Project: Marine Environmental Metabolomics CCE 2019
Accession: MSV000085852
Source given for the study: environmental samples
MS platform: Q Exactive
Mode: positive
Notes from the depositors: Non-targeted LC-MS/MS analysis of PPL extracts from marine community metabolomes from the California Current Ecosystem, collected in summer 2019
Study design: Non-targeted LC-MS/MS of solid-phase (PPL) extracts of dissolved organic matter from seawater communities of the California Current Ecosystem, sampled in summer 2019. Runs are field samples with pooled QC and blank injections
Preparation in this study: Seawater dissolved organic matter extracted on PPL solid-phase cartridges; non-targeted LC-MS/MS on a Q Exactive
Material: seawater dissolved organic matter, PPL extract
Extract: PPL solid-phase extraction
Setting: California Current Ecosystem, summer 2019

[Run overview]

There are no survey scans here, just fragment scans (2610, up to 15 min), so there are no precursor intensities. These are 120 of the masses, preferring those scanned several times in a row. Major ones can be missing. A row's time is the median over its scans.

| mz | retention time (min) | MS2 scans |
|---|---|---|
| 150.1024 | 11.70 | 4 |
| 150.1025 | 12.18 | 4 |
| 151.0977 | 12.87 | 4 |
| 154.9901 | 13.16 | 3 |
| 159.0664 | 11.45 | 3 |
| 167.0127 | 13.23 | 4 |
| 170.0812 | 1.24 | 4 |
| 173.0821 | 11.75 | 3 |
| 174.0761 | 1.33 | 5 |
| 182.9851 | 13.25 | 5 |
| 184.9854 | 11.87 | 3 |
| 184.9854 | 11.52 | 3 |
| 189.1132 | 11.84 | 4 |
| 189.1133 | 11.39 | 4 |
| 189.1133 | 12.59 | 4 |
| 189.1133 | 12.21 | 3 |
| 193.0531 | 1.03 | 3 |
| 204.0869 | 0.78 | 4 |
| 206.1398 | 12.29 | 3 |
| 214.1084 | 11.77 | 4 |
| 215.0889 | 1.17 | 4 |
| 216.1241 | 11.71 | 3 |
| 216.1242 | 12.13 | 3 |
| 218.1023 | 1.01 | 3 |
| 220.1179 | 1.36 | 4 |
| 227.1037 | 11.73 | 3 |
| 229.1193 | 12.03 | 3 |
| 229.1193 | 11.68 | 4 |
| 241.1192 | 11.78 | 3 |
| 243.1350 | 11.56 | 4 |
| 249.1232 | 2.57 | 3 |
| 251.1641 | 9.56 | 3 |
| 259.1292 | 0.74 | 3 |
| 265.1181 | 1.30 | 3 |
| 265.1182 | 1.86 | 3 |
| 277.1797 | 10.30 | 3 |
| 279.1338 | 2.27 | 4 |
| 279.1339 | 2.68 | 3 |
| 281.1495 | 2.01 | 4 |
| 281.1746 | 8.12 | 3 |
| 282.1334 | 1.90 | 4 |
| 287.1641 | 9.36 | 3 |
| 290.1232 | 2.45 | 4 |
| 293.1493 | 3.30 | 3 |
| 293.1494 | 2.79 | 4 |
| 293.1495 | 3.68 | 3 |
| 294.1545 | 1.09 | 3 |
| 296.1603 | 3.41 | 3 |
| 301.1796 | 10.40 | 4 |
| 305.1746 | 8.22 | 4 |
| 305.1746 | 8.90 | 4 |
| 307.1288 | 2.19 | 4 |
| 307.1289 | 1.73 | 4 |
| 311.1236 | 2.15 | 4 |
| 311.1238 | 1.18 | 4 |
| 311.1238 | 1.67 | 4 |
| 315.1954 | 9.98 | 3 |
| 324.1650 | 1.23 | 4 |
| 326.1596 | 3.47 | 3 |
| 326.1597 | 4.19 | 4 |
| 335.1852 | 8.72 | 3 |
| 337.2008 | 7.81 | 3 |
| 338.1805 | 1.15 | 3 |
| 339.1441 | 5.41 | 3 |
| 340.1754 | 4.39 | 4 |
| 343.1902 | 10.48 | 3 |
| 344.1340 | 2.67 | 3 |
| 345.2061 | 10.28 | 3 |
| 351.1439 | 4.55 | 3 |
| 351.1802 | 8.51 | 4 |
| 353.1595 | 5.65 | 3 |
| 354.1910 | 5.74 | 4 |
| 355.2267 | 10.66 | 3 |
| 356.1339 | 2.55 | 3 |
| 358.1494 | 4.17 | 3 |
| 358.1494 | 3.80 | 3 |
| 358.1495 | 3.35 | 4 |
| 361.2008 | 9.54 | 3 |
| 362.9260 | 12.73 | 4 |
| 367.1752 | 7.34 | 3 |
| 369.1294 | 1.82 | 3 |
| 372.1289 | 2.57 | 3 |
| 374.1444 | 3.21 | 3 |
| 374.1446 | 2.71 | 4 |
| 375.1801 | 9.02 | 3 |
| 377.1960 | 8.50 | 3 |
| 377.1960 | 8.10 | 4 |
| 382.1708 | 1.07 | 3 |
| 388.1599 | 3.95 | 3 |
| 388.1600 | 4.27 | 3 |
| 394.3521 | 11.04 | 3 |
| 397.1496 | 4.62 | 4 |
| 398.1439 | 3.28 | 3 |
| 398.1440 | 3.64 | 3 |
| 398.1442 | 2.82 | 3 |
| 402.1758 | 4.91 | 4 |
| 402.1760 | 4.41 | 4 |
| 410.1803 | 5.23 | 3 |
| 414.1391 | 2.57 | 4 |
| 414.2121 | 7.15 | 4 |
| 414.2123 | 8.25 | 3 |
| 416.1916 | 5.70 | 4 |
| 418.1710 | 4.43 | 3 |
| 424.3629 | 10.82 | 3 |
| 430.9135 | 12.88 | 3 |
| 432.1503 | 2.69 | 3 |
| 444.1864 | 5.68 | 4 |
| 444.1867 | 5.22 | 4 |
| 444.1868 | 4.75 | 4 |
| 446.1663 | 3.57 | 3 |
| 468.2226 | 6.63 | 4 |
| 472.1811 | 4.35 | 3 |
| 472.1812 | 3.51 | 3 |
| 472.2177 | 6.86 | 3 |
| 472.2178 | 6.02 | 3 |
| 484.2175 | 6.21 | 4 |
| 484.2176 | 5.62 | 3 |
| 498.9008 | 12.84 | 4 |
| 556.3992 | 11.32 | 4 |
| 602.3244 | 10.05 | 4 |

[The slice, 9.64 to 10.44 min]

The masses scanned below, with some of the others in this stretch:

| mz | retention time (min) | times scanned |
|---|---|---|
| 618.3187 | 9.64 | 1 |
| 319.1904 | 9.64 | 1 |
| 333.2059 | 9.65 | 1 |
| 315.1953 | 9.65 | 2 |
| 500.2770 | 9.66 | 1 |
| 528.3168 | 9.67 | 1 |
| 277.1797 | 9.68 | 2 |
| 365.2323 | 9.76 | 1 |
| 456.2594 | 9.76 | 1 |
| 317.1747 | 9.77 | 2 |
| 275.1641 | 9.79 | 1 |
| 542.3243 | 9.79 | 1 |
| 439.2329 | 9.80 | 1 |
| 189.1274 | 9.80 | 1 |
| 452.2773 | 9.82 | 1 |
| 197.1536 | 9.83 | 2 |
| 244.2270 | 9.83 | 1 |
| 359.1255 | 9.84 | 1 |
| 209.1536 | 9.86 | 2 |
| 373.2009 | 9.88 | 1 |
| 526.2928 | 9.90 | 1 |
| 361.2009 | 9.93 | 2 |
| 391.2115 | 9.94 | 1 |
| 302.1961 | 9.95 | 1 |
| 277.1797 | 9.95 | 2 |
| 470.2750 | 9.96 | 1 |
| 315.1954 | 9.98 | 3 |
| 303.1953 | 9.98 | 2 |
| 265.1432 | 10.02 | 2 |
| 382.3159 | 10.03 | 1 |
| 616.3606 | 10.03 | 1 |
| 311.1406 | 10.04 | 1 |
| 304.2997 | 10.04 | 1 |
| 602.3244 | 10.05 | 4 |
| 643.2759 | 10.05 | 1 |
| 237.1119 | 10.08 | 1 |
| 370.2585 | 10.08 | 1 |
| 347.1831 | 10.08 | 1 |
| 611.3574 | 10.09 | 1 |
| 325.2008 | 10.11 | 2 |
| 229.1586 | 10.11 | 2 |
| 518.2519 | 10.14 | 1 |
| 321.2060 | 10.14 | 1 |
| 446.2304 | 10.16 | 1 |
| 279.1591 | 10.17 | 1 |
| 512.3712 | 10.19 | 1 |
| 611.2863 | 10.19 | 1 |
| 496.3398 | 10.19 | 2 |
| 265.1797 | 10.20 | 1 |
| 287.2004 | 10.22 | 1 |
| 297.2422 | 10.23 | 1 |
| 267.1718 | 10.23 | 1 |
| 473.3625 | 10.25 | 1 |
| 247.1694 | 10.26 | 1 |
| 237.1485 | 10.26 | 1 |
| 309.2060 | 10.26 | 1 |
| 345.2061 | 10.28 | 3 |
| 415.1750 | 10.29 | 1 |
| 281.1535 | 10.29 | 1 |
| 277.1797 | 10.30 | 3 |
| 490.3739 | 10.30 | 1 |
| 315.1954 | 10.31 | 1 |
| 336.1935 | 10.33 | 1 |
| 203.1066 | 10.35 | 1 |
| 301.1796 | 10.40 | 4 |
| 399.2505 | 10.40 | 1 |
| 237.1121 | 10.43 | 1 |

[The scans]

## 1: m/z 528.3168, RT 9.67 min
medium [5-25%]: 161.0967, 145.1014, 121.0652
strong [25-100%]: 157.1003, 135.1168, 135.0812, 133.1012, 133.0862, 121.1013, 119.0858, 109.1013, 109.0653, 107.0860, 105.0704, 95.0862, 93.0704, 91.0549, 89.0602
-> Ion C27H46NO9+, likely [M+NH4]+ of C27H42O9; structure open. Confidence 0.95.
Peaks:
161.0967: C11H13O+
135.1168: C10H15+
135.0812: C9H11O+
121.1013: C9H13+
121.0652: C8H9O+
119.0858: C9H11+
109.1013: C8H13+
109.0653: C7H9O+
107.0860: C8H11+
105.0704: C8H9+
95.0862: C7H11+
93.0704: C7H9+
91.0549: C7H7+
89.0602: C4H9O2+

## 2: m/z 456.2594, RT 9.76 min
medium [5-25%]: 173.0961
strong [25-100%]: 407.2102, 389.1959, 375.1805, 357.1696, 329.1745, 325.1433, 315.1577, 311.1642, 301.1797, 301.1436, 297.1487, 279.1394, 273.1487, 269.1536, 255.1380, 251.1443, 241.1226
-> Ion C23H38NO8+, likely [M+NH4]+ of C23H34O8; structure open. Confidence 0.99.
Peaks:
389.1959: C22H29O6+
375.1805: C21H27O6+
357.1696: C21H25O5+
329.1745: C20H25O4+
325.1433: C20H21O4+
311.1642: C20H23O3+
241.1226: C16H17O2+

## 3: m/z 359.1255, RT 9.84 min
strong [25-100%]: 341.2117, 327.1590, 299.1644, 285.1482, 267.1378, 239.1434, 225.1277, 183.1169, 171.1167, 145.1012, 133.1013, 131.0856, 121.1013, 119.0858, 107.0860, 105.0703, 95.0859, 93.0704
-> Ion formula probably C17H24ClO6+. Confidence 0.70.
Ranked candidates for C17H23ClO6 [M+H]+:
CC1=CC2OC3C(O)C(OC(=O)CCl)C(C)(C2(CO)CC1)C31CO1: 0.38
other: 0.62
Peaks:
225.1277: C16H17O+
183.1169: C14H15+
171.1167: C13H15+
131.0856: C10H11+
121.1013: C9H13+
119.0858: C9H11+
107.0860: C8H11+
105.0703: C8H9+
95.0859: C7H11+
93.0704: C7H9+

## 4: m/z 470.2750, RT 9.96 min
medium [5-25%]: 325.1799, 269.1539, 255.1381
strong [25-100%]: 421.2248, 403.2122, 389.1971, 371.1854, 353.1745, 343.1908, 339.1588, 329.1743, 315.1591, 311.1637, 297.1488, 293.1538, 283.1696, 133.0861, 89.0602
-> Ion C24H40NO8+, likely [M+NH4]+ of C24H36O8; structure open. Confidence 0.99.
Peaks:
403.2122: C23H31O6+
389.1971: C22H29O6+
371.1854: C22H27O5+
353.1745: C22H25O4+
343.1908: C21H27O4+
339.1588: C21H23O4+
325.1799: C21H25O3+
255.1381: C17H19O2+
89.0602: C4H9O2+

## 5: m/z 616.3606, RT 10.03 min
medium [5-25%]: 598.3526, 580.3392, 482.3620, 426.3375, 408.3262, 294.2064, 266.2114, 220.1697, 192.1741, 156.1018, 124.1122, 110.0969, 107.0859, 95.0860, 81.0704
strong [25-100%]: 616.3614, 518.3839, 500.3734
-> Ion formula probably C31H55NO9P+. This ion alone may not settle the call. Confidence 0.72.
Peaks:
616.3614: C31H55NO9P+ precursor
598.3526: C31H53NO8P+
580.3392: C31H51NO7P+
518.3839: C31H52NO5+
426.3375: C28H44NO2+
294.2064: C17H28NO3+
266.2114: C16H28NO2+
220.1697: C14H22NO+
192.1741: C13H22N+
156.1018: C8H14NO2+
124.1122: C8H14N+
110.0969: C7H12N+
107.0859: C8H11+
95.0860: C7H11+
81.0704: C6H9+

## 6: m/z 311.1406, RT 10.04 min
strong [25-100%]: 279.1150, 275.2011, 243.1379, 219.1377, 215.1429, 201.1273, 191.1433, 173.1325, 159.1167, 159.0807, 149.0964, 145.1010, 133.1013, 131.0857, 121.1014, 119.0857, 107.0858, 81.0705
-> Neutral losses: CH4O to 279.1150. Fragments with one fitting formula: 173.1325 C13H17+, 159.1167 C12H15+, 149.0964 C10H13O+, 131.0857 C10H11+, 121.1014 C9H13+, 119.0857 C9H11+, 107.0858 C8H11+, 81.0705 C6H9+. No confident formula. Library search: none.

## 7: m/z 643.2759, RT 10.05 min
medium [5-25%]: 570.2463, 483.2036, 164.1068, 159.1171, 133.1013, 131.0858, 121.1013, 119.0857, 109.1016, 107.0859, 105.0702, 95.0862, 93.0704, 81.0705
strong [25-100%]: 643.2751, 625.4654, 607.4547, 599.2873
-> Ion C35H39N4O8+, likely [M+H]+ of C35H38N4O8; structure open. Confidence 0.91. Class: Tetrapyrroles and derivatives. A better scan would help confirm this.
Peaks:
643.2751: C35H39N4O8+ precursor
599.2873: C34H39N4O6+
164.1068: C10H14NO+
159.1171: C12H15+
131.0858: C10H11+
121.1013: C9H13+
119.0857: C9H11+
109.1016: C8H13+
107.0859: C8H11+
105.0702: C8H9+
95.0862: C7H11+
93.0704: C7H9+
81.0705: C6H9+

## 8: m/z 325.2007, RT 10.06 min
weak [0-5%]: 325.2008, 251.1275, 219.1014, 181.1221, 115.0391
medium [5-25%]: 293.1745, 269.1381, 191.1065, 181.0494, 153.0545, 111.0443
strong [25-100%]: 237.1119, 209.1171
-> Ion C18H29O5+, likely [M+H]+ of C18H28O5; structure open. Confidence 0.84.
Peaks:
325.2008: C18H29O5+ precursor
293.1745: C17H25O4+
269.1381: C14H21O5+
237.1119: C13H17O4+
209.1171: C12H17O3+
191.1065: C12H15O2+
181.0494: C9H9O4+
153.0545: C8H9O3+
111.0443: C6H7O2+

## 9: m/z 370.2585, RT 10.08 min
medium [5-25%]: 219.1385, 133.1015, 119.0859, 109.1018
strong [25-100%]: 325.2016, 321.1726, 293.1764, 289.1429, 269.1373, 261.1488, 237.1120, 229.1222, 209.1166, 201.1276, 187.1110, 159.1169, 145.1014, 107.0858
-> Ion C20H36NO5+, likely [M+NH4]+ of C20H32O5; structure open. Confidence 0.71.
Peaks:
325.2016: C18H29O5+
293.1764: C17H25O4+
201.1276: C14H17O+
159.1169: C12H15+
119.0859: C9H11+
109.1018: C8H13+
107.0858: C8H11+

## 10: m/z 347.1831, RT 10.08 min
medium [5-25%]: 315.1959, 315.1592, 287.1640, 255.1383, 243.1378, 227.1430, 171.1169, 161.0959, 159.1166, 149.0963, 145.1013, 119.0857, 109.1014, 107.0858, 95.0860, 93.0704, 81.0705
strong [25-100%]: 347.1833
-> Ion formula probably C18H28NaO5+. Confidence 0.54.
Peaks:
347.1833: C18H28NaO5+ precursor
287.1640: C18H23O3+
255.1383: C17H19O2+
243.1378: C16H19O2+
227.1430: C16H19O+
171.1169: C13H15+
161.0959: C11H13O+
159.1166: C12H15+
149.0963: C10H13O+
119.0857: C9H11+
109.1014: C8H13+
107.0858: C8H11+
95.0860: C7H11+
93.0704: C7H9+
81.0705: C6H9+

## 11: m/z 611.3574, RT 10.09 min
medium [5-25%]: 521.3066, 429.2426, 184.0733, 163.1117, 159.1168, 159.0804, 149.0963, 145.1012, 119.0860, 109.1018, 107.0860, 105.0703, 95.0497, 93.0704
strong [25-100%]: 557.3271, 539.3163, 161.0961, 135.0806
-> Ion formula probably C36H51O8+. Confidence 0.82.
Peaks:
557.3271: C36H45O5+
539.3163: C36H43O4+
521.3066: C36H41O3+
163.1117: C11H15O+
161.0961: C11H13O+
159.1168: C12H15+
159.0804: C11H11O+
149.0963: C10H13O+
135.0806: C9H11O+
119.0860: C9H11+
109.1018: C8H13+
107.0860: C8H11+
105.0703: C8H9+
95.0497: C6H7O+
93.0704: C7H9+

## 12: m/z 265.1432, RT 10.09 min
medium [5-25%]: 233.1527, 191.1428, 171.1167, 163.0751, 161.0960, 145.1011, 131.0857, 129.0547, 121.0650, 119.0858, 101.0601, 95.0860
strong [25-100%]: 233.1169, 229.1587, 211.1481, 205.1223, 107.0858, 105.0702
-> Neutral losses: CH4O to 233.1169, C2H4O2 to 205.1223, C2H2O3 to 191.1428, C6H10O4 to 119.0858. Fragments with one fitting formula: 171.1167 C13H15+, 131.0857 C10H11+, 129.0547 C6H9O3+, 121.0650 C8H9O+, 119.0858 C9H11+, 107.0858 C8H11+, 105.0702 C8H9+, 101.0601 C5H9O2+, 95.0860 C7H11+. No confident formula. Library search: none.

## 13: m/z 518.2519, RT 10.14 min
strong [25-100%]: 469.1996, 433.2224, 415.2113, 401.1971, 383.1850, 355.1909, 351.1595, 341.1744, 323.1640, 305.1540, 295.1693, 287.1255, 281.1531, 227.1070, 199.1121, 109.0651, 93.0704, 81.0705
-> Fragments with one fitting formula: 109.0651 C7H9O+, 93.0704 C7H9+, 81.0705 C6H9+. No confident formula. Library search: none.

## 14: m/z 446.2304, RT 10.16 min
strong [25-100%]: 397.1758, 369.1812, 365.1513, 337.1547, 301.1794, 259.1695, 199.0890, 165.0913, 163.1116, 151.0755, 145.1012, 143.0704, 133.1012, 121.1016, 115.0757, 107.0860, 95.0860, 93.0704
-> Fragments with one fitting formula: 143.0704 C7H11O3+, 121.1016 C9H13+, 115.0757 C6H11O2+, 107.0860 C8H11+, 95.0860 C7H11+, 93.0704 C7H9+. No confident formula. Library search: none.

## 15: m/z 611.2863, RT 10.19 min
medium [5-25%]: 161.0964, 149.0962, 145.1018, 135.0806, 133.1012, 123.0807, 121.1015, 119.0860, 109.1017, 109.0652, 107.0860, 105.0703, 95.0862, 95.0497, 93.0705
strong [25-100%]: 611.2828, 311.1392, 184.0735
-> Fragments with one fitting formula: 149.0962 C10H13O+, 135.0806 C9H11O+, 123.0807 C8H11O+, 121.1015 C9H13+, 119.0860 C9H11+, 109.1017 C8H13+, 109.0652 C7H9O+, 107.0860 C8H11+, 105.0703 C8H9+, 95.0862 C7H11+, 95.0497 C6H7O+, 93.0705 C7H9+. Formula candidates: C35H39N4O6+, score 0.12. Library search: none.

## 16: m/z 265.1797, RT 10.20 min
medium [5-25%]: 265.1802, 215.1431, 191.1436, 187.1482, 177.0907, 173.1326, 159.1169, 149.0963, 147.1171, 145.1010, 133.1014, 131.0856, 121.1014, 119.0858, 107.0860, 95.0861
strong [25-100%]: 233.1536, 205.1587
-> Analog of 9a-hydroxy-3,4a,5-trimethyl-5,6,7,8,8a,9-hexahydro-4H-benzo[f][1]benzofuran-2-one (CC1=C2CC3(C)C(C)CCCC3CC2(O)OC1=O); mass difference +14.0157, +CH2. 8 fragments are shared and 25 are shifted. Ion C16H25O3+, neutral C16H24O3. Treat the relationship as a lead only.
Peaks:
265.1802: C16H25O3+ precursor
233.1536: C15H21O2+
215.1431: C15H19O+
205.1587: C14H21O+
187.1482: C14H19+
177.0907: C11H13O2+
173.1326: C13H17+
159.1169: C12H15+
149.0963: C10H13O+
147.1171: C11H15+
131.0856: C10H11+
121.1014: C9H13+
119.0858: C9H11+
107.0860: C8H11+
95.0861: C7H11+

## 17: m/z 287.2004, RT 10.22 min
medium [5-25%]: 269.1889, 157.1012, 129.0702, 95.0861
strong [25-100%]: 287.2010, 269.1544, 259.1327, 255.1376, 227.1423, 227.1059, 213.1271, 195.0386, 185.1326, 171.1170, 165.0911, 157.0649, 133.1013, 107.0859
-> Ion formula C19H27O2+; adduct and structure open. Confidence 1.00.
Peaks:
287.2010: C19H27O2+ precursor
213.1271: C15H17O+
185.1326: C14H17+
171.1170: C13H15+
165.0911: C10H13O2+
157.0649: C11H9O+
129.0702: C10H9+
107.0859: C8H11+
95.0861: C7H11+

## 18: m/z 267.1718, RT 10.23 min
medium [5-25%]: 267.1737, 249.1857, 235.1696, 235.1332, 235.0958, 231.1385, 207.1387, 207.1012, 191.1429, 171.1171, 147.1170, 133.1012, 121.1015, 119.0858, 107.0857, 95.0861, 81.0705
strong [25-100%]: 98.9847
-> Ion formula C17H24NaO+; adduct and structure open. This ion alone may not settle the call. Confidence 0.96.
Peaks:
267.1737: C17H24NaO+ precursor
191.1429: C13H19O+
171.1171: C13H15+
147.1170: C11H15+
121.1015: C9H13+
119.0858: C9H11+
107.0857: C8H11+
95.0861: C7H11+
81.0705: C6H9+

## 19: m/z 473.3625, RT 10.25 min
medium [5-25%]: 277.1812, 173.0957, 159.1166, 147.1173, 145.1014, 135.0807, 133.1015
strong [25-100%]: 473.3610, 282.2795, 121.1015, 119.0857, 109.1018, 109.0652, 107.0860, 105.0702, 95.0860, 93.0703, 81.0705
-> Ion formula C30H49O4+; adduct and structure open. Confidence 0.99.
Peaks:
473.3610: C30H49O4+ precursor
277.1812: C17H25O3+
159.1166: C12H15+
147.1173: C11H15+
135.0807: C9H11O+
121.1015: C9H13+
119.0857: C9H11+
109.1018: C8H13+
109.0652: C7H9O+
107.0860: C8H11+
105.0702: C8H9+
95.0860: C7H11+
93.0703: C7H9+
81.0705: C6H9+

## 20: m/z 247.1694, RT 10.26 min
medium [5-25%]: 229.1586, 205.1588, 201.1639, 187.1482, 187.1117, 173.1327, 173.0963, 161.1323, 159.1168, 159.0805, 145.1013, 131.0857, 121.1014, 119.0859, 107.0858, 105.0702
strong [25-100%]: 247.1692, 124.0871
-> Ion formula C16H23O2+; adduct and structure open.

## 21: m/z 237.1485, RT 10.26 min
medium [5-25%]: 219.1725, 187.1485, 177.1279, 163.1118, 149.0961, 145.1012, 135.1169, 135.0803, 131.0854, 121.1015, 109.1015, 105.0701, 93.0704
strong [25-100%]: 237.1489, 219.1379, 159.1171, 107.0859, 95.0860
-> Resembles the [M+H]+ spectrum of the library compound (CC1=C(CCC(C)CC(=O)O)C2(C)CCCC(C)(C)C2C(=O)C1, m/z 321.2424); the precursor differs by -C6H12. 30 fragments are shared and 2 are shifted. Ion C14H21O3+, neutral C14H20O3. Treat the relationship as a lead only.
Peaks:
237.1489: C14H21O3+ precursor
219.1379: C14H19O2+
177.1279: C12H17O+
163.1118: C11H15O+
159.1171: C12H15+
149.0961: C10H13O+
135.1169: C10H15+
135.0803: C9H11O+
131.0854: C10H11+
121.1015: C9H13+
109.1015: C8H13+
107.0859: C8H11+
105.0701: C8H9+
95.0860: C7H11+
93.0704: C7H9+

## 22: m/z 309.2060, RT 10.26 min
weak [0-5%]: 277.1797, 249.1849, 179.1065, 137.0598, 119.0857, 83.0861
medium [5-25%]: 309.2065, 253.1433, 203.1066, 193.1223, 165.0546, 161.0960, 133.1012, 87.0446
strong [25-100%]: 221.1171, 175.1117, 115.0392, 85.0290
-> Ion C18H29O4+, likely [M+H]+ of C18H28O4; structure open. Confidence 0.84.
Peaks:
309.2065: C18H29O4+ precursor
253.1433: C14H21O4+
249.1849: C16H25O2+
221.1171: C13H17O3+
193.1223: C12H17O2+
175.1117: C12H15O+
165.0546: C9H9O3+
161.0960: C11H13O+
137.0598: C8H9O2+
115.0392: C5H7O3+
87.0446: C4H7O2+
85.0290: C4H5O2+

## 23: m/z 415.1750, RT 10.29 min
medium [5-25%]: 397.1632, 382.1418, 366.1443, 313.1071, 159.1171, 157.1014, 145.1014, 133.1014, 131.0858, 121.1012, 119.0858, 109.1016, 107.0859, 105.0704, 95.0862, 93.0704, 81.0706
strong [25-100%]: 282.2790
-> Ion formula C23H27O7+; adduct and structure open.

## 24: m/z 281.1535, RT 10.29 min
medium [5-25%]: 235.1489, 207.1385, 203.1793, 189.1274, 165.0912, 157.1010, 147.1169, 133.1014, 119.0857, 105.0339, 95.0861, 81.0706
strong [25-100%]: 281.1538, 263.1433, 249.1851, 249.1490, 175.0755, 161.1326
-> Ion C19H21O2+, likely [M+H]+ of C19H20O2; structure open. Confidence 0.84.
Peaks:
281.1538: C19H21O2+ precursor
263.1433: C19H19O+
235.1489: C18H19+
189.1274: C13H17O+
175.0755: C11H11O2+
165.0912: C10H13O2+
161.1326: C12H17+
147.1169: C11H15+
119.0857: C9H11+
105.0339: C7H5O+
95.0861: C7H11+
81.0706: C6H9+

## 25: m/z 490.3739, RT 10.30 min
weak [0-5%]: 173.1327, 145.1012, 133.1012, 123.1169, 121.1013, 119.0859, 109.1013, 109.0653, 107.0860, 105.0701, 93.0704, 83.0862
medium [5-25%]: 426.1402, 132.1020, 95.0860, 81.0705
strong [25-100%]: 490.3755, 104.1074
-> [M+H]+ of C26H51NO7; a weak lead is LDGCC 16:0, CCCCCCCCCCCCCCCC(=O)OCC(O)COC(OCC[N+](C)(C)C)C(=O)[O-] or something close to it. Confidence 0.67.
Peaks:
490.3755: C26H52NO7+ precursor
132.1020: C6H14NO2+
121.1013: C9H13+
119.0859: C9H11+
109.1013: C8H13+
107.0860: C8H11+
105.0701: C8H9+
104.1074: C5H14NO+
95.0860: C7H11+
93.0704: C7H9+
81.0705: C6H9+

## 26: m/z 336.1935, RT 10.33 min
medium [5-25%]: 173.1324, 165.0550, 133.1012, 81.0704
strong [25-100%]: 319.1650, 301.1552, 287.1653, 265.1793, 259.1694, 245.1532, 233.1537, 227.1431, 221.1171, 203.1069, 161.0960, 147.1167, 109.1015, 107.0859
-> Reads as calcium adduct ion (CaC13H32N2O5+). Confidence 0.55.

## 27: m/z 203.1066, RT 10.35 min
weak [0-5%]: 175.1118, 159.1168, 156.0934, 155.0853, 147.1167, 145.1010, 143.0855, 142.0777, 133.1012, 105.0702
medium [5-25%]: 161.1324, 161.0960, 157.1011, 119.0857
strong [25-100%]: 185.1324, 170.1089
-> Ion formula C13H15O2+; adduct and structure open.

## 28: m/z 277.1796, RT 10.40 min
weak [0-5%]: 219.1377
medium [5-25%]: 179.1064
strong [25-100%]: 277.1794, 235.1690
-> Ion C17H25O3+, likely [M+H]+ of C17H24O3; structure open. Confidence 0.74.
Ranked candidates for C17H24O3 [M+H]+:
(3,6-ditert-butyl-2-formylphenyl) acetate, CC(=O)Oc1c(C(C)(C)C)ccc(C(C)(C)C)c1C=O: 0.09
(2,6-ditert-butyl-4-formylphenyl) acetate, CC(=O)Oc1c(C(C)(C)C)cc(C=O)cc1C(C)(C)C: 0.04
CC(=O)OC=C1C=C(C(C)(C)C)C(=O)C(C(C)(C)C)=C1: 0.03
other: 0.84
Peaks:
277.1794: C17H25O3+ precursor
235.1690: C15H23O2+
179.1064: C11H15O2+

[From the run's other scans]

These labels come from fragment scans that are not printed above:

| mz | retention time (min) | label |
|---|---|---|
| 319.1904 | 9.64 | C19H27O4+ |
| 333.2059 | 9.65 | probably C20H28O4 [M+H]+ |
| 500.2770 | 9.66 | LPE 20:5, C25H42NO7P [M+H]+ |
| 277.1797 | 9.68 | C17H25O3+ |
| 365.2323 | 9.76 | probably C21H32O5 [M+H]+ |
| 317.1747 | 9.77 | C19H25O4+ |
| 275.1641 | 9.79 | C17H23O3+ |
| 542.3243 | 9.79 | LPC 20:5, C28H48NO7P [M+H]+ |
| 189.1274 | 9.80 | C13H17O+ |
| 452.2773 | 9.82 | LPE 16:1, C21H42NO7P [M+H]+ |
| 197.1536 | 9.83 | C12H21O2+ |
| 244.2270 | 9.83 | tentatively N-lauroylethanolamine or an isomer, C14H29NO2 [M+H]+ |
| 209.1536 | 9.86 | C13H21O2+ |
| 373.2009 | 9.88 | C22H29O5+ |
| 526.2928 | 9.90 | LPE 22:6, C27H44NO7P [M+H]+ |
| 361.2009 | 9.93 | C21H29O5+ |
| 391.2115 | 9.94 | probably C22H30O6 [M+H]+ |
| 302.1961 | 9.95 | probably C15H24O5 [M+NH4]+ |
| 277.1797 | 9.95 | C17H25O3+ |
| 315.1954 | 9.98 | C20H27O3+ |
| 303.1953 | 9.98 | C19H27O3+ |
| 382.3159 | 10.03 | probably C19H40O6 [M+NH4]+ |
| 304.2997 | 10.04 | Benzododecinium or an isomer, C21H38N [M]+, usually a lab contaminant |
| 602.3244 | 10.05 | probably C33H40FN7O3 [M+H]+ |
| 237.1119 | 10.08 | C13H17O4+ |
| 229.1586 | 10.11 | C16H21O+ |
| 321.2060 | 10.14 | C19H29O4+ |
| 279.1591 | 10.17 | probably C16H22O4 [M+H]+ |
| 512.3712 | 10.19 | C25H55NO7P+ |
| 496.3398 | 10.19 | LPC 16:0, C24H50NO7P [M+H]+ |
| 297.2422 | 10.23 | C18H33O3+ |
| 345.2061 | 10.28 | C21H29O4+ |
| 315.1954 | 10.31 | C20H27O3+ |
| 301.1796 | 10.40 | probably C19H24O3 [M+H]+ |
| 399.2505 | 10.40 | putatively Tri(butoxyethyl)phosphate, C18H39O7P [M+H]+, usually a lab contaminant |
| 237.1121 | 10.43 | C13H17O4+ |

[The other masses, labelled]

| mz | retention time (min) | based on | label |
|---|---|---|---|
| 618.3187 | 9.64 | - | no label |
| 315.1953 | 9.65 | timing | probably [M+H-H2O]+ of the molecule that gives 333.2059 (C20H28O4) |
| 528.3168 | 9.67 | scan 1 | probably C27H42O9 [M+NH4]+ |
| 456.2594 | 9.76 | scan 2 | probably C23H34O8 [M+NH4]+ |
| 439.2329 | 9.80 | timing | probably [M+H]+ of the molecule that gives 456.2594 (C23H34O8) |
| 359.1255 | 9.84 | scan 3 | tentatively C17H24ClO6+ |
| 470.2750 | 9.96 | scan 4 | probably C24H36O8 [M+NH4]+ |
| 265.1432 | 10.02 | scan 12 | no label |
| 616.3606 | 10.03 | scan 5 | tentatively C31H55NO9P+ |
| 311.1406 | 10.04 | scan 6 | no label |
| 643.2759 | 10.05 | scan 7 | probably C35H38N4O8 [M+H]+ |
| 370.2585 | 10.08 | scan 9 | probably C20H32O5 [M+NH4]+ |
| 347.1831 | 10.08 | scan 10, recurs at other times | tentatively C18H28NaO5+ (perhaps background, or a peak's tail) |
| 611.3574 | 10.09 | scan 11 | tentatively C36H51O8+ |
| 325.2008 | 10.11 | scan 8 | probably C18H28O5 [M+H]+ |
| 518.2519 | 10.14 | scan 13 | no label |
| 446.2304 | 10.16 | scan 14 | no label |
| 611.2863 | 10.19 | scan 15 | no label |
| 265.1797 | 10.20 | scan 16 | C16H25O3+ |
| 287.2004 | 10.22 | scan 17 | C19H27O2+ |
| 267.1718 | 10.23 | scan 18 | probably C17H24NaO+ |
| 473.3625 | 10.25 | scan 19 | C30H49O4+ |
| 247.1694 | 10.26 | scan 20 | probably C16H23O2+ |
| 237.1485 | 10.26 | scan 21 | probably C14H20O3 [M+H]+ |
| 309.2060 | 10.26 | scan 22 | probably C18H28O4 [M+H]+ |
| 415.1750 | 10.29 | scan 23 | probably C23H27O7+ |
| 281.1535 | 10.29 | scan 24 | probably C19H20O2 [M+H]+ |
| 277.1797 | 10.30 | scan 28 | probably C17H24O3 [M+H]+ |
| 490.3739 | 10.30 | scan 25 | tentatively LDGCC 16:0 or an isomer, C26H51NO7 [M+H]+ |
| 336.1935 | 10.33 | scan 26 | probably a calcium adduct ion |
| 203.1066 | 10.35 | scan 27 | probably C13H15O2+ |

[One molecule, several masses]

- At 9.65 min, 2 masses probably come from one molecule, C20H28O4: 333.2059 [M+H]+ and 315.1953 [M+H-H2O]+.
- At 9.76 min, 2 masses probably come from one molecule, C23H34O8: 456.2594 [M+NH4]+ and 439.2329 [M+H]+.